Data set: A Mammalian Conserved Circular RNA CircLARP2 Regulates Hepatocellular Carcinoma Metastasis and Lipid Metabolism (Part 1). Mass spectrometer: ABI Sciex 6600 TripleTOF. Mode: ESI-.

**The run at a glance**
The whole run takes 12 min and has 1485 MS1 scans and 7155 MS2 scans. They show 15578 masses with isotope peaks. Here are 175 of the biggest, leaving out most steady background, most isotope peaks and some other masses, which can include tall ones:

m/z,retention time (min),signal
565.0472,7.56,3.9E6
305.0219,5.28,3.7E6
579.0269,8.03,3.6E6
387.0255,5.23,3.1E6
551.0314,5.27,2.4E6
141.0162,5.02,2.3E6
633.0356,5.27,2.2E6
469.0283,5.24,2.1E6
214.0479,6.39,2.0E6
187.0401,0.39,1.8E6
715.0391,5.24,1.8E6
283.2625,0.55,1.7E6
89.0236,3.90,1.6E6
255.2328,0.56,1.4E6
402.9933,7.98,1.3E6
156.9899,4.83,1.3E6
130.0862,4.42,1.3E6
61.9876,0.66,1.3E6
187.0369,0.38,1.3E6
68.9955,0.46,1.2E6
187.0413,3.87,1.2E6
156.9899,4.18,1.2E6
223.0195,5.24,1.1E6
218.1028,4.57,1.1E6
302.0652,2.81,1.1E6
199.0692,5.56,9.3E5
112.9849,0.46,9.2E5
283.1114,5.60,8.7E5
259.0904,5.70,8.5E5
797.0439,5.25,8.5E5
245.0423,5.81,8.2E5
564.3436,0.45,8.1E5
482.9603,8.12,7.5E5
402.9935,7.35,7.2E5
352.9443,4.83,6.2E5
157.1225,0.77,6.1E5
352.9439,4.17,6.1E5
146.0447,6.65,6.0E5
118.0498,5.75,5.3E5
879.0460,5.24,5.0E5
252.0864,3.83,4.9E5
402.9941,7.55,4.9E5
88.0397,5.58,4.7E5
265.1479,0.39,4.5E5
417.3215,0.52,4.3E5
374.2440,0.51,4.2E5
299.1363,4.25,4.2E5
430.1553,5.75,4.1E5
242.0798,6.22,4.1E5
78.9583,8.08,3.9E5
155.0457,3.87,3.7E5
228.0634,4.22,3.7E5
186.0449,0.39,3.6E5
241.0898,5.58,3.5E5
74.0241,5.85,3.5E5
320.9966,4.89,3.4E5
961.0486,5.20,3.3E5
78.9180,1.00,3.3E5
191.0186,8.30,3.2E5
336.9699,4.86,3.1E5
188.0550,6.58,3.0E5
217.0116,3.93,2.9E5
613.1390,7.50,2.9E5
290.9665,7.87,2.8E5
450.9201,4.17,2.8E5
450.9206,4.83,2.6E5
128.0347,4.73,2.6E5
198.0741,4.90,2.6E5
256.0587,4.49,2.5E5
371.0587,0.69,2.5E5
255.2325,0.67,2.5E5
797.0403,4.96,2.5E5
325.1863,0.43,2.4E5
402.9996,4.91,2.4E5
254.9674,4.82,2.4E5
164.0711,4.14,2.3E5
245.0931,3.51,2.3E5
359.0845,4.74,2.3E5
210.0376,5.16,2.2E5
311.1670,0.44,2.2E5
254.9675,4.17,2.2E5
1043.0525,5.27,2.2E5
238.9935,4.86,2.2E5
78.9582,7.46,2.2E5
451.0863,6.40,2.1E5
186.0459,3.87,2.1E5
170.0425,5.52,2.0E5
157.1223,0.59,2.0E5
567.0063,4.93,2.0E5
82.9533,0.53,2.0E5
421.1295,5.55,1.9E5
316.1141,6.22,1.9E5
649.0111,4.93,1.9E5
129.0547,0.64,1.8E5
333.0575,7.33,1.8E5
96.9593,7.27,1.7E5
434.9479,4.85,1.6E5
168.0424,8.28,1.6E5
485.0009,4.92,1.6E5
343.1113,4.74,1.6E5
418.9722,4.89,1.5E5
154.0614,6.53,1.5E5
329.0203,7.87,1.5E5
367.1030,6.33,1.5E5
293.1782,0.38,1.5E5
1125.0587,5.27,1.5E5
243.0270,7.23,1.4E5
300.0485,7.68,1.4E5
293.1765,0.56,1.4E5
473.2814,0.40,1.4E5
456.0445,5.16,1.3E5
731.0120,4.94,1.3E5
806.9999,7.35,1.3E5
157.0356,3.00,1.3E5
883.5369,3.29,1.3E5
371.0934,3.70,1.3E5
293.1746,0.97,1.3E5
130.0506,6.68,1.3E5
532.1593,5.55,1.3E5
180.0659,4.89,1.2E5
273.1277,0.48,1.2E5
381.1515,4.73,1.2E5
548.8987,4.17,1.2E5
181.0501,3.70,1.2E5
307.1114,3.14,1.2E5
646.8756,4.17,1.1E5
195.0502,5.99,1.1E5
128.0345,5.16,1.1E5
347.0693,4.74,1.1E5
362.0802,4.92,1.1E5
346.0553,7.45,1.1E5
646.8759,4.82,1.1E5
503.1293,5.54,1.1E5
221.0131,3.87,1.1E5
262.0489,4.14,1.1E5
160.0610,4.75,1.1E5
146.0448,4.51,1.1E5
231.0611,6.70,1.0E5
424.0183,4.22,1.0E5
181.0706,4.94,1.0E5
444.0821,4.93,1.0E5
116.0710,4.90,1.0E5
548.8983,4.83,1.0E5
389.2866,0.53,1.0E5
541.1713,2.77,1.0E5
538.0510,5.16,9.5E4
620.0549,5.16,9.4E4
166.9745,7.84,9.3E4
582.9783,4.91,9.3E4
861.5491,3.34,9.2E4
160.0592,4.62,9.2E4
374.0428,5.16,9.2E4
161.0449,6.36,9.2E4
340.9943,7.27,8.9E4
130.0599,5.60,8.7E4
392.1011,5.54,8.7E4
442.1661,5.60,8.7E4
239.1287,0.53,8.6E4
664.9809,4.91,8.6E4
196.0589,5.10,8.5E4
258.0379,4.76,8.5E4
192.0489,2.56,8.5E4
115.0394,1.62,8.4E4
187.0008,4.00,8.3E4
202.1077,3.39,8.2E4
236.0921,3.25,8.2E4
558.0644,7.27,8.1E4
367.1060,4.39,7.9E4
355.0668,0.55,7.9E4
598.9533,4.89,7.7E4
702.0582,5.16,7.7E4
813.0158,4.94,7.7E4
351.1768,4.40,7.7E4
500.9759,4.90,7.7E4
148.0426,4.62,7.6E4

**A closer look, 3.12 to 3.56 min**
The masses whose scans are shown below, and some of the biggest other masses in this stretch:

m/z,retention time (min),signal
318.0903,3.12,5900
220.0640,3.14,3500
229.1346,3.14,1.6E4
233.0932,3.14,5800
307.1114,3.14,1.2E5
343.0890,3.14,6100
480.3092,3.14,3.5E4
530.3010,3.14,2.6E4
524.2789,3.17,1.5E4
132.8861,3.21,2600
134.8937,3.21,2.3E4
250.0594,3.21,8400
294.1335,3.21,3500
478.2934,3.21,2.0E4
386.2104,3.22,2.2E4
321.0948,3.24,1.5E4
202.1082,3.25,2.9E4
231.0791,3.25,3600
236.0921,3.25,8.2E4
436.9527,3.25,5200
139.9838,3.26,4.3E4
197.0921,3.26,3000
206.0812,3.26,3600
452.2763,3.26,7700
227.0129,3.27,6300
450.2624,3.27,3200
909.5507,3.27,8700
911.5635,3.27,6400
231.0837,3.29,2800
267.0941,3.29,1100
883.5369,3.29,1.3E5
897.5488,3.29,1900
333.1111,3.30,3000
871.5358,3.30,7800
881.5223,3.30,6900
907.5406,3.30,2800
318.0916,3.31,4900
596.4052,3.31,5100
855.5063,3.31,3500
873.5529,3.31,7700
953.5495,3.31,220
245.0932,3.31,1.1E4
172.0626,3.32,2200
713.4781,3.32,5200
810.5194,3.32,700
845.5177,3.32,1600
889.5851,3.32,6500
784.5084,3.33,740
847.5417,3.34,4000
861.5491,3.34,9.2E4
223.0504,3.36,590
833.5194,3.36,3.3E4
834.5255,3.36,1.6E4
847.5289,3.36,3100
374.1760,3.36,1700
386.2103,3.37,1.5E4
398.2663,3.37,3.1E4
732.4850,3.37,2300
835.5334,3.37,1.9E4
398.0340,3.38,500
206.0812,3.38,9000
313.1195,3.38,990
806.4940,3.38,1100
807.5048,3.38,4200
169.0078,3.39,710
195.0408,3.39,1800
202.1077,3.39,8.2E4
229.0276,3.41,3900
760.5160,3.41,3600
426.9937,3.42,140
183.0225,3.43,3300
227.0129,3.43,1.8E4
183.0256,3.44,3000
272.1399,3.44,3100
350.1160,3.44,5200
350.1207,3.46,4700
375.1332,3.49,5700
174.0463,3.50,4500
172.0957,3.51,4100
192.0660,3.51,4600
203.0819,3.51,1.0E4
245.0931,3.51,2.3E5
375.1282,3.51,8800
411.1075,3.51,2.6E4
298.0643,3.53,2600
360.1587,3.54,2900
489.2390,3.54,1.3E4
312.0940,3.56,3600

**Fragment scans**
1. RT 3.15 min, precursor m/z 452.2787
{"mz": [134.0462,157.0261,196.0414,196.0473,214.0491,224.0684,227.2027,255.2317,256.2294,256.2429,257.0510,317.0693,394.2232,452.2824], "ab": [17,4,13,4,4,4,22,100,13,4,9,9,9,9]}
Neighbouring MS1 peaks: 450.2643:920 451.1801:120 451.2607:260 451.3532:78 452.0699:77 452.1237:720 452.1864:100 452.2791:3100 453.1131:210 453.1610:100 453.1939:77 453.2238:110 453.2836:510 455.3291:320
[M-H]- of LPE 16:0, C21H44NO7P (rule-based lipid annotation).
Annotated peaks: 134.0462 C4H8NO4-; 157.0261 C3H10O5P-; 224.0684 C7H15NO5P-; 227.2027 C14H27O2-; 255.2317 C16H31O2- (loss of C5H12NO5P); 256.2294 C15H30NO2- (loss of C6H13O5P); 452.2824 precursor

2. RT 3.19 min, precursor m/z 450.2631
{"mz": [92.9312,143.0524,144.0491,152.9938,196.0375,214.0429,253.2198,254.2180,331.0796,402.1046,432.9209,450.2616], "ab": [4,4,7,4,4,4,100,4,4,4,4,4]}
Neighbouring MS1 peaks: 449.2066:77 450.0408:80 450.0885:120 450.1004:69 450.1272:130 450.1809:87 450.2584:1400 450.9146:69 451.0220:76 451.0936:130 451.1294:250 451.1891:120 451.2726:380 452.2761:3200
Best ion formula, uncertain: C21H41NO7P-. This scan alone may not settle the call.

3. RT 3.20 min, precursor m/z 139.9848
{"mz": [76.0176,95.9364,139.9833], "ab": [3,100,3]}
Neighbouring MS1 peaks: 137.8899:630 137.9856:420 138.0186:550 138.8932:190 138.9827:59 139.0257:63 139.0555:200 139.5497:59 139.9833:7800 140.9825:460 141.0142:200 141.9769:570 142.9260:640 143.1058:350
The ion is C2H6NO2S2-. This scan alone may not settle the call. Much of the strong signal is not assigned to this ion.

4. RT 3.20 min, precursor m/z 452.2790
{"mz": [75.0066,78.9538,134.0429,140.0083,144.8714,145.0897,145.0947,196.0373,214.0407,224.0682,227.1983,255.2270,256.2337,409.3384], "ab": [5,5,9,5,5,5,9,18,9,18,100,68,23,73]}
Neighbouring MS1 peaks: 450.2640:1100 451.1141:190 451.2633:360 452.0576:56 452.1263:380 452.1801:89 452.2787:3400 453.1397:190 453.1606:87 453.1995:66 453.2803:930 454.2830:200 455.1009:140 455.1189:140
Likely formula C21H44NO7P ([M-H]-, ion C21H43NO7P-). Much of the strong signal is not assigned to this ion.

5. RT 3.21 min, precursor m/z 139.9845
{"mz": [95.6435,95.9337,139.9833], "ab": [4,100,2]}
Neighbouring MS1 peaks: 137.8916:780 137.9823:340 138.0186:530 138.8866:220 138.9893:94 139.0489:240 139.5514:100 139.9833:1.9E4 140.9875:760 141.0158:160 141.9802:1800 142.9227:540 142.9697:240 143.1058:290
Likely formula C2H7NO2S2 ([M-H]-, ion C2H6NO2S2-). This scan alone may not settle the call.
Candidates for C2H7NO2S2 [M-H]-, with the chance of each: 0.46 [hydroxysulfonothioyl(methyl)amino]methane, CN(C)S(=O)(O)=S; 0.11 Thiotaurine, NCCS(=O)(O)=S; 0.04 (hydroxysulfonothioylamino)ethane, CCNS(=O)(O)=S; 0.39 other

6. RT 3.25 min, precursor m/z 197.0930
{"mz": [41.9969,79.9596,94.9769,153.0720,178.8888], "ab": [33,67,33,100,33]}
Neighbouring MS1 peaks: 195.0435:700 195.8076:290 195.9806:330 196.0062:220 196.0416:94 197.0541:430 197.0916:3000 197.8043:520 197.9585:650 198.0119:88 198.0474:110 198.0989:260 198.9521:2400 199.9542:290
Best ion formula, uncertain: C9H13N2O3-. Much of the strong signal is not assigned to this ion.

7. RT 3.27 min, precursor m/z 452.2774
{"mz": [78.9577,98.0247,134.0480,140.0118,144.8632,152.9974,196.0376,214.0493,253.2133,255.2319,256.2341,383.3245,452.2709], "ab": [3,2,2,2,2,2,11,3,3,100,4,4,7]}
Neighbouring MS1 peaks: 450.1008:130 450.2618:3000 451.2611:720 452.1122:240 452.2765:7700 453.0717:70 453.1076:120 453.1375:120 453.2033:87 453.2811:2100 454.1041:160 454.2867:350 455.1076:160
Fragments are those of a lysophosphatidylethanolamine. Mass fits LPE 16:0, C21H44NO7P, as [M-H]-.
Annotated peaks: 196.0376 C5H11NO5P-; 255.2319 C16H31O2- (loss of C5H12NO5P)

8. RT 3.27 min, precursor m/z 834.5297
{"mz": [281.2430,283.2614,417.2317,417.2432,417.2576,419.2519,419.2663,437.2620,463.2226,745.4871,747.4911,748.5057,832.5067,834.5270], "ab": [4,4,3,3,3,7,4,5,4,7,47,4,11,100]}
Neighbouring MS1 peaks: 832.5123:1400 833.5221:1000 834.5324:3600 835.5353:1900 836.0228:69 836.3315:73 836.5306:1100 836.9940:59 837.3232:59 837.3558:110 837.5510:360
The ion is C46H77NO10P-. This scan alone may not settle the call.

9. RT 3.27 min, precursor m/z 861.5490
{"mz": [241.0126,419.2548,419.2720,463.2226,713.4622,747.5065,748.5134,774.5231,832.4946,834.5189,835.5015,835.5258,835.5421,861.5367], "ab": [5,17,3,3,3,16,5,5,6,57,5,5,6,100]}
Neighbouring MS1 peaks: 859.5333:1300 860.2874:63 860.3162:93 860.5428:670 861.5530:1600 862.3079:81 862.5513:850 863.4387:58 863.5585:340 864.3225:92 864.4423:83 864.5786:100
Likely the lipid PI 36:2 (C45H83O13P, [M-H]-).
Annotated peaks: 419.2548 C21H40O6P-; 463.2226 C25H36O6P-; 834.5189 C43H79O13P-•

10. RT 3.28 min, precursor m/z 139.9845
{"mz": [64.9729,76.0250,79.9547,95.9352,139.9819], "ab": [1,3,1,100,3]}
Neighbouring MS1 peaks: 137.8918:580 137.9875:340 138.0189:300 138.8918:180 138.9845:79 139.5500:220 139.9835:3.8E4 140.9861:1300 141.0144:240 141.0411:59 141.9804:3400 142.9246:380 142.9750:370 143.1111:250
Likely formula C2H7NO2S2 ([M-H]-, ion C2H6NO2S2-). This scan alone may not settle the call.
Candidates for C2H7NO2S2 [M-H]-, with the chance of each: 0.46 [hydroxysulfonothioyl(methyl)amino]methane, CN(C)S(=O)(O)=S; 0.11 Thiotaurine, NCCS(=O)(O)=S; 0.04 (hydroxysulfonothioylamino)ethane, CCNS(=O)(O)=S; 0.39 other

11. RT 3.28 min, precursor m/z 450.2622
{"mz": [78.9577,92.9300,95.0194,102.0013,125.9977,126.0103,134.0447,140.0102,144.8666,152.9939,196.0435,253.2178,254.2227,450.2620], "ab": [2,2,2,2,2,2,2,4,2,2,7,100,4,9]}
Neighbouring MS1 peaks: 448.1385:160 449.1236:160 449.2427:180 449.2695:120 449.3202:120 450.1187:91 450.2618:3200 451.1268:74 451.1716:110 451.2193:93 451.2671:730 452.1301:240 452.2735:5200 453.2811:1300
[M-H]- of LPE 16:1, C21H42NO7P (rule-based lipid annotation).
Annotated peaks: 253.2178 C16H29O2- (loss of C5H12NO5P); 450.2620 precursor

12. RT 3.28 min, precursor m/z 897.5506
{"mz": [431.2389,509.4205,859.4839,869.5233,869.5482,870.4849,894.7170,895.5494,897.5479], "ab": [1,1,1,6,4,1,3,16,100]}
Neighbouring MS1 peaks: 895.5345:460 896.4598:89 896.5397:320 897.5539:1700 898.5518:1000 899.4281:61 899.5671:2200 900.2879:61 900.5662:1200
Best ion formula, uncertain: C46H83NaO13P-. This ion alone may not settle the call.

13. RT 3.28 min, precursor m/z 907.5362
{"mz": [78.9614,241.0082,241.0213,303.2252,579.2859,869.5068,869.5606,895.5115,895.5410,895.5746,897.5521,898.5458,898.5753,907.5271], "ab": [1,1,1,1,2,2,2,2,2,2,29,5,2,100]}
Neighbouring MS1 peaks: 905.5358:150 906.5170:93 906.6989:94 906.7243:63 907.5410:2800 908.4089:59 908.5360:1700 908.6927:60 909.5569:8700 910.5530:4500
Best ion formula, uncertain: C49H80O13P-.

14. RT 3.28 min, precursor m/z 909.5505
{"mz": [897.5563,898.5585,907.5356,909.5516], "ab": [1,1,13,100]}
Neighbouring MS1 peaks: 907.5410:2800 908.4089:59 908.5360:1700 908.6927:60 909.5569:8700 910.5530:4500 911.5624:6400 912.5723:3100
Best ion formula, uncertain: C49H82O13P-. This scan alone may not settle the call.

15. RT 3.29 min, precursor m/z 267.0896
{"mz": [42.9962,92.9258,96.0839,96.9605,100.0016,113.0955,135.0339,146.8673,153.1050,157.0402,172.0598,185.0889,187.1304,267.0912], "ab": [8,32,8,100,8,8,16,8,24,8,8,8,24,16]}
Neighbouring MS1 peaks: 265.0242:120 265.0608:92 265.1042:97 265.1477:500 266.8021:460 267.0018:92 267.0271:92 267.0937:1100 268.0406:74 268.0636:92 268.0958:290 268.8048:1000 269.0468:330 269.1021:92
Likely formula C10H20O6S ([M-H]-, ion C10H19O6S-). This scan alone may not settle the call.
Annotated peaks: 96.9605 HO4S- (loss of C10H18O2); 267.0912 precursor

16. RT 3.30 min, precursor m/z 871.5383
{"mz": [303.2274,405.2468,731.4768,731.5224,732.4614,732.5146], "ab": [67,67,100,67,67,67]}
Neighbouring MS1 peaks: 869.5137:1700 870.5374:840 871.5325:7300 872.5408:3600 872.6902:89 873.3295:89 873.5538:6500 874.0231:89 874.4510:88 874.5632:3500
Likely formula C46H81O13P ([M-H]-, ion C46H80O13P-). This scan alone may not settle the call.
Annotated peaks: 405.2468 C20H37O8-; 731.4768 C42H67O10-; 731.5224 C40H76O9P- (loss of C6H4O4)

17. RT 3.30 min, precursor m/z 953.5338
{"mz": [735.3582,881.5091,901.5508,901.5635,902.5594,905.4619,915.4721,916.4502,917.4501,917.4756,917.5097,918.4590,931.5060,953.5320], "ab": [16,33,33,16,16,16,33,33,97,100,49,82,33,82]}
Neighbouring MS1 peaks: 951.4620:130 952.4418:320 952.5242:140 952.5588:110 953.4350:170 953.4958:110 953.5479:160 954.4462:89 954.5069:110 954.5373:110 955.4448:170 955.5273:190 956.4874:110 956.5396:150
Best ion formula, uncertain: C50H82O15P-. This ion alone may not settle the call. Much of the strong signal is not assigned to this ion.

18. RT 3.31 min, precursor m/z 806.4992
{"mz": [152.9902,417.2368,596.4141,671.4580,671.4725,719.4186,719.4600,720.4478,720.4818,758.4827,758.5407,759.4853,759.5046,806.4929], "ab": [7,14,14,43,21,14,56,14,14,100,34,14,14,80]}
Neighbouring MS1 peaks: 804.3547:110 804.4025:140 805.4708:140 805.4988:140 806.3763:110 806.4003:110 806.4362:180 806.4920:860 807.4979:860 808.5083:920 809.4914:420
Best ion formula, uncertain: C44H73NO10P-. This scan alone may not settle the call.

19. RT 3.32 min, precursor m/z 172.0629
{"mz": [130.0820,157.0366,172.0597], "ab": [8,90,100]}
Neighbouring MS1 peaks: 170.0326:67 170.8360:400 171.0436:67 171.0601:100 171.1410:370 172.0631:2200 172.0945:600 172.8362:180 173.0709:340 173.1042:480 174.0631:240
Best ion formula, uncertain: C8H6N5-.

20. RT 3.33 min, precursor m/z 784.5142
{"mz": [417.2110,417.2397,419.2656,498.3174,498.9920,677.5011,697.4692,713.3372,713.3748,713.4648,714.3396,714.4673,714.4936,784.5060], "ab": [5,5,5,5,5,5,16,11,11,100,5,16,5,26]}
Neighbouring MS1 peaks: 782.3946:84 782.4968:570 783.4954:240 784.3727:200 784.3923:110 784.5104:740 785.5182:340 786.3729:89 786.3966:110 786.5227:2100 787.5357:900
Likely formula C42H76NO10P ([M-H]-, ion C42H75NO10P-).
Annotated peaks: 417.2397 C21H38O6P-; 498.3174 C23H49NO8P-; 713.4648 C38H68NO9P-•; 784.5060 precursor

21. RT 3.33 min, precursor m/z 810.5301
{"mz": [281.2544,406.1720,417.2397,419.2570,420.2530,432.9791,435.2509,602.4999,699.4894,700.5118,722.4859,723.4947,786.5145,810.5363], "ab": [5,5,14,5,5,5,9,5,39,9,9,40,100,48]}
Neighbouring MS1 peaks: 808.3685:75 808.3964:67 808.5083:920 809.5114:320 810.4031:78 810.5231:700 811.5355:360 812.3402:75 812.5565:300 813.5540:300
Best ion formula, uncertain: C44H77NO10P-.

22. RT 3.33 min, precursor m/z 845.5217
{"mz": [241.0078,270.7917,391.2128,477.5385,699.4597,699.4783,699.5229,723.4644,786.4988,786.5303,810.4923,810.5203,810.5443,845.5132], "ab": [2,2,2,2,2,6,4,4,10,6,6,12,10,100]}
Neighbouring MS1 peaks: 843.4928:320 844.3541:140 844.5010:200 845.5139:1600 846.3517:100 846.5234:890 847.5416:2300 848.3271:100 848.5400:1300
Best ion formula, uncertain: C44H78O13P-. This scan alone may not settle the call.

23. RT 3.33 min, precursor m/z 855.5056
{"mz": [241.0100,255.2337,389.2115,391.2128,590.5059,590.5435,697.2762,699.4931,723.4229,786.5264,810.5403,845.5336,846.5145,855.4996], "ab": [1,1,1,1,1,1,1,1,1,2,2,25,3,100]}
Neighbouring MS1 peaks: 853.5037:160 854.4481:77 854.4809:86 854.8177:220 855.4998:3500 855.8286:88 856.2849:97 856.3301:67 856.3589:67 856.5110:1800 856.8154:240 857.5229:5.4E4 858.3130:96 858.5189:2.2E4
Best ion formula, uncertain: C45H76O13P-. This scan alone may not settle the call.

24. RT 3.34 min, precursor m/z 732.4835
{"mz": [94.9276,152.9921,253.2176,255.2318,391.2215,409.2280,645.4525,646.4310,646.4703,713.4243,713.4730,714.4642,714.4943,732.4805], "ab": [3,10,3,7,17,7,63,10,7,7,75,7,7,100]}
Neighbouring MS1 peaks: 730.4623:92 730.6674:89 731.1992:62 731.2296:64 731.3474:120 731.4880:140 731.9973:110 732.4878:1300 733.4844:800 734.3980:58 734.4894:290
The ion is C38H71NO10P-.

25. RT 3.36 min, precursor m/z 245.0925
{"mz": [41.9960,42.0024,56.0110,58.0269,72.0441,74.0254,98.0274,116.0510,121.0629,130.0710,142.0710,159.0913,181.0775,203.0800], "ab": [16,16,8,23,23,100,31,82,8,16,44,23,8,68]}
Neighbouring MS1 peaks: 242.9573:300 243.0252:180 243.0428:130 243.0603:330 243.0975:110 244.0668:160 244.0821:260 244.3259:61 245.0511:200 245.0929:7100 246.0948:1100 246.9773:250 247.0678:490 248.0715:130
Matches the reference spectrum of N-Acetyltryptophan. Formula C13H14N2O3, ion [M-H]-, structure CC(O)=NC(Cc1c[nH]c2ccccc12)C(=O)O.
Annotated peaks: 74.0254 C2H4NO2- glycinate; 116.0510 C8H6N- (piece *c1c[nH]c2ccccc12)

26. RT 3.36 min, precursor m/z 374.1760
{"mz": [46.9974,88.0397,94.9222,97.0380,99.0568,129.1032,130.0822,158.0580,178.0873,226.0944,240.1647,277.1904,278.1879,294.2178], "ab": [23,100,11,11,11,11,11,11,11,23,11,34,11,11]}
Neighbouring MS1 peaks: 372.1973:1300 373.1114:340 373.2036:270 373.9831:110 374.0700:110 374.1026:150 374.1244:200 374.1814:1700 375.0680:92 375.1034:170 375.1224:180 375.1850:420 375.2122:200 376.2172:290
Likely formula C16H29N3O5S ([M-H]-, ion C16H28N3O5S-). This scan alone may not settle the call.
Annotated peaks: 88.0397 C3H6NO2-; 99.0568 C4H7N2O-; 129.1032 C6H13N2O-; 178.0873 C10H12NO2- (loss of C6H16N2O3S); 226.0944 C10H14N2O4-•; 277.1904 C16H25N2O2- (loss of H3NO3S); 278.1879 C15H24N3O2- (loss of CH4O3S); 294.2178 C16H28N3O2- (loss of SO3)
Candidates for C16H29N3O5S [M-H]-, with the chance of each: 0.10 CSCCC(NC(C)=O)C(=O)NC(CC(C)C)C(=O)NC(C)C(=O)O (in silico); 0.03 CCC(C)C(NC(=O)C(CCSC)NC(C)=O)C(=O)NC(C)C(=O)O (in silico); 0.87 other

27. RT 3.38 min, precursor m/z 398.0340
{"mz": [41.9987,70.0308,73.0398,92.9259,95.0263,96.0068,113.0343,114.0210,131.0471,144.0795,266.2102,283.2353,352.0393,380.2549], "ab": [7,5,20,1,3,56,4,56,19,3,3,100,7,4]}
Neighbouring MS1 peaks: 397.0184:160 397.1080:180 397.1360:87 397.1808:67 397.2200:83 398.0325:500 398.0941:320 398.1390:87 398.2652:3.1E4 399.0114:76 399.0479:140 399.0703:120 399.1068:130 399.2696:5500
Small ions: 73.0398 C2H5N2O-, 70.0308 C3H4NO-. The spectrum may be mixed.

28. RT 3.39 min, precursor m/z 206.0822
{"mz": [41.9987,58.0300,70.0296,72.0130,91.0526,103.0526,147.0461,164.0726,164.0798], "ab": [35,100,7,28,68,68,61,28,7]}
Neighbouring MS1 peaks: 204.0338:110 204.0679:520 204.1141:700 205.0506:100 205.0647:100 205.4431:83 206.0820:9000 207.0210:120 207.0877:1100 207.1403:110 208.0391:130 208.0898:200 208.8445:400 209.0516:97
Neutral formula C11H13NO3 ([M-H]-); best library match N-acetylphenylalanine, SMILES CC(=O)NC(Cc1ccccc1)C(=O)O.
Annotated peaks: 41.9987 CNO- cyanate; 58.0300 C2H4NO- (loss of C9H8O2); 70.0296 C3H4NO- (loss of C8H8O2)

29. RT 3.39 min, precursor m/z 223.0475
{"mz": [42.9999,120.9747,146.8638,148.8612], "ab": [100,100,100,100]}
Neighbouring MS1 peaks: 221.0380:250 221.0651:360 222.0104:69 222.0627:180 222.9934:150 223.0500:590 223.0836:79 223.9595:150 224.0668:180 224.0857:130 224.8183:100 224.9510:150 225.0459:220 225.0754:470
Likely inorganic or metal-containing ion.

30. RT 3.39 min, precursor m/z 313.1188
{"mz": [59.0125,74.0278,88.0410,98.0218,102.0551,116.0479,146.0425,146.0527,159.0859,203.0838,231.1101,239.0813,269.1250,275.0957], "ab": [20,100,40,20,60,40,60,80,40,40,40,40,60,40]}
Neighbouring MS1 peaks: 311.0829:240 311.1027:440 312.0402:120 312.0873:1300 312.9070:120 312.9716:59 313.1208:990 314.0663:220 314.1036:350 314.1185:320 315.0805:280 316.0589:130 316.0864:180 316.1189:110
Best ion formula, uncertain: C17H17N2O4-. Much of the strong signal is not assigned to this ion.

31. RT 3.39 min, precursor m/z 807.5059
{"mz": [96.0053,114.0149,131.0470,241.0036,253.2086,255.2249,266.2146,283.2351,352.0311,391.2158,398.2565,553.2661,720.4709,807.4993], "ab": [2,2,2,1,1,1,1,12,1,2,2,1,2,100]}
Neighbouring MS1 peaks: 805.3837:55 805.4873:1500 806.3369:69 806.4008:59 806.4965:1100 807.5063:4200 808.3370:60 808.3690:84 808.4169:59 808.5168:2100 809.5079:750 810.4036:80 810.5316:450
Best ion formula, uncertain: C41H76O13P-. This scan alone may not settle the call.

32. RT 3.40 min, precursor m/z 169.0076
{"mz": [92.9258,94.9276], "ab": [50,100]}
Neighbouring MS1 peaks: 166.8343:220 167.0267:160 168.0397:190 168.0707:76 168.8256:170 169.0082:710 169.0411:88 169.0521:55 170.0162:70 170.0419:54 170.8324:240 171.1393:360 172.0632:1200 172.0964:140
Best ion formula, uncertain: C6H5N2O2S-. This ion alone may not settle the call. Much of the strong signal is not assigned to this ion.

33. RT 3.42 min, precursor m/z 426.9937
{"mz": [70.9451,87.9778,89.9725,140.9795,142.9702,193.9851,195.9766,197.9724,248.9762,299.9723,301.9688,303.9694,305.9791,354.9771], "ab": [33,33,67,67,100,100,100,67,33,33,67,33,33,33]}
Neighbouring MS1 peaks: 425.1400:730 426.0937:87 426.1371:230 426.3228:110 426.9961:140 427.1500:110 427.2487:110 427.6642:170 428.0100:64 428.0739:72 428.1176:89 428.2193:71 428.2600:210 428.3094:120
Likely inorganic or metal-containing ion. The spectrum may be mixed.

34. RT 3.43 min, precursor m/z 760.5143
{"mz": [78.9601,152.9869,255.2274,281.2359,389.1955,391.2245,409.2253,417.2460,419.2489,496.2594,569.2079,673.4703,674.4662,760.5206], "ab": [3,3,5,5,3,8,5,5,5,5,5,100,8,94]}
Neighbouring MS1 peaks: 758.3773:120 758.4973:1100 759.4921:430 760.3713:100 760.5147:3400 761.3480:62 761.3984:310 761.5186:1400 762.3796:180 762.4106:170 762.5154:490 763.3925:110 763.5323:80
Level 3: C40H76NO10P | [M-H]- | PS 34:1 or isomer.

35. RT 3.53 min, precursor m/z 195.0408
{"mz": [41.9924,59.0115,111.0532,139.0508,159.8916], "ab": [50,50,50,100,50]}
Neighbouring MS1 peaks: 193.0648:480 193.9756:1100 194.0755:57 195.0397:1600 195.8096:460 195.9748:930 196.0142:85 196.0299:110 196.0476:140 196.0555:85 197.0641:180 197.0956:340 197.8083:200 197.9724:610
Best ion formula, uncertain: C8H7N2O4-. Much of the strong signal is not assigned to this ion.

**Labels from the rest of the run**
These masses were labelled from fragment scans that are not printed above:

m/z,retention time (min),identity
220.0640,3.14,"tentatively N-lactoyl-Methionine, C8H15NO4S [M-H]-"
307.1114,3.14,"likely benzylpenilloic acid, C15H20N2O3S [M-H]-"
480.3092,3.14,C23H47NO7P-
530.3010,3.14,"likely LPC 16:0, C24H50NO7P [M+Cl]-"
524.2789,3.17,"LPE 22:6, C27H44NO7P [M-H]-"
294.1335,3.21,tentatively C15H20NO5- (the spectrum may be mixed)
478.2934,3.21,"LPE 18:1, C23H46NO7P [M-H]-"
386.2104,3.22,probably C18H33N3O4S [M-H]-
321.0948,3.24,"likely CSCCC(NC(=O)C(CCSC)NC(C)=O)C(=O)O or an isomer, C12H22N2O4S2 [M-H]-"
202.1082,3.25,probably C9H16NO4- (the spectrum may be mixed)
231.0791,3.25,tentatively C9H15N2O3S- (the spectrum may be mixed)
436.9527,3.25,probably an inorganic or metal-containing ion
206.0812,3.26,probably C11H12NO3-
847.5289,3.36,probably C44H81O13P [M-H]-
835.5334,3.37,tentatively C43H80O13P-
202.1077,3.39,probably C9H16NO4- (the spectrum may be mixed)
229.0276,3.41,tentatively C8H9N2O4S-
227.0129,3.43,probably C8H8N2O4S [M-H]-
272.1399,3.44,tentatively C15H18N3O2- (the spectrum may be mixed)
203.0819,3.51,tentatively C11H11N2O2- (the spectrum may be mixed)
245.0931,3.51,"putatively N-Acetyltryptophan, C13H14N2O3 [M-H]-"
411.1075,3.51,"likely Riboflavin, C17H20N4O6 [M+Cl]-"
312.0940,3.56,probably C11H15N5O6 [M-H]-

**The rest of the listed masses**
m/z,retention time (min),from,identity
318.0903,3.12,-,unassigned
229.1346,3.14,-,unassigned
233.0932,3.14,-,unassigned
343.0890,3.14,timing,probably [M+Cl]- of the molecule that gives 307.1114 (likely benzylpenilloic acid)
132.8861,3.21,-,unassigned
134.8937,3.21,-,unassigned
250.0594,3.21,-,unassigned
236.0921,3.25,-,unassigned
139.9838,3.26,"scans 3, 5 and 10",probably C2H7NO2S2 [M-H]-
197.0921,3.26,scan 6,tentatively C9H13N2O3- (the spectrum may be mixed)
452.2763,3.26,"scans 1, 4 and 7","LPE 16:0, C21H44NO7P [M-H]-"
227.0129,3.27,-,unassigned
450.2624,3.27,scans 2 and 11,"LPE 16:1, C21H42NO7P [M-H]-"
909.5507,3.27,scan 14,tentatively C49H82O13P-
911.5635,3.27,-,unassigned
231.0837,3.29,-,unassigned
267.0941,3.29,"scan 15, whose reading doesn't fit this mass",unassigned
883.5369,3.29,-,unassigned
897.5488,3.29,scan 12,tentatively C46H83NaO13P-
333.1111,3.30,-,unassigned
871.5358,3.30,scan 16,probably C46H81O13P [M-H]-
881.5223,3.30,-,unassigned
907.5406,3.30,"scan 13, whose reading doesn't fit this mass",unassigned
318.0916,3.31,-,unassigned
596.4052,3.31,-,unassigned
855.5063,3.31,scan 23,tentatively C45H76O13P-
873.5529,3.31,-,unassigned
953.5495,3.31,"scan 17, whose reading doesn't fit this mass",unassigned
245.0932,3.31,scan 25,"putatively N-Acetyltryptophan, C13H14N2O3 [M-H]-"
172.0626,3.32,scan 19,tentatively C8H6N5-
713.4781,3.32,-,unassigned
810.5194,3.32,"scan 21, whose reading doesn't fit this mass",unassigned
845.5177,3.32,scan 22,tentatively C44H78O13P-
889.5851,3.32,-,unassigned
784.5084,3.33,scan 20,probably C42H76NO10P [M-H]-
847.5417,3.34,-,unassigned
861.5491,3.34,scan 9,"likely PI 36:2, C45H83O13P [M-H]-"
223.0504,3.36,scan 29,probably an inorganic or metal-containing ion
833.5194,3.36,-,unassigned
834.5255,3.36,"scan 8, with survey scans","probably an isotope peak of 833.5194, and not the ion that its scan alone suggests"
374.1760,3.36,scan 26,probably C16H29N3O5S [M-H]-
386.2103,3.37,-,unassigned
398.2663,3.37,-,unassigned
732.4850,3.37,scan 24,probably C38H71NO10P-
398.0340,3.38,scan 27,unassigned
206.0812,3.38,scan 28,"putatively N-acetylphenylalanine, C11H13NO3 [M-H]-"
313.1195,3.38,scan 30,tentatively C17H17N2O4- (the spectrum may be mixed)
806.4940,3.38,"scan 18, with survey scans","probably an isotope peak of 805.4892, and not the ion that its scan alone suggests"
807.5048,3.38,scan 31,tentatively C41H76O13P-
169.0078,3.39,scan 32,tentatively C6H5N2O2S- (the spectrum may be mixed)
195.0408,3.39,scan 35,tentatively C8H7N2O4- (the spectrum may be mixed)
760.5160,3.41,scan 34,"tentatively PS 34:1 or an isomer, C40H76NO10P [M-H]-"
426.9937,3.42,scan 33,probably an inorganic or metal-containing ion
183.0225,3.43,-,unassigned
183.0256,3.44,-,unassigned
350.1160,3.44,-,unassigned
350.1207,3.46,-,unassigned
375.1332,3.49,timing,probably [M-H]- of the molecule that gives 411.1075 (likely Riboflavin)
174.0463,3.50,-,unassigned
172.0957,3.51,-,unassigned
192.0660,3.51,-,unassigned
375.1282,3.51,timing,probably [M-H]- of the molecule that gives 411.1075 (likely Riboflavin)
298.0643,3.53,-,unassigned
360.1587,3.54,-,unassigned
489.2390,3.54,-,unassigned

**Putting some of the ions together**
- At 3.14 min, 2 masses probably come from one molecule, likely benzylpenilloic acid (C15H20N2O3S): 307.1114 [M-H]- and 343.0890 [M+Cl]-.
- At 3.51 min, 3 masses probably come from one molecule, likely Riboflavin (C17H20N4O6): 411.1075 [M+Cl]-, 375.1282 [M-H]- and 375.1332 [M-H]-.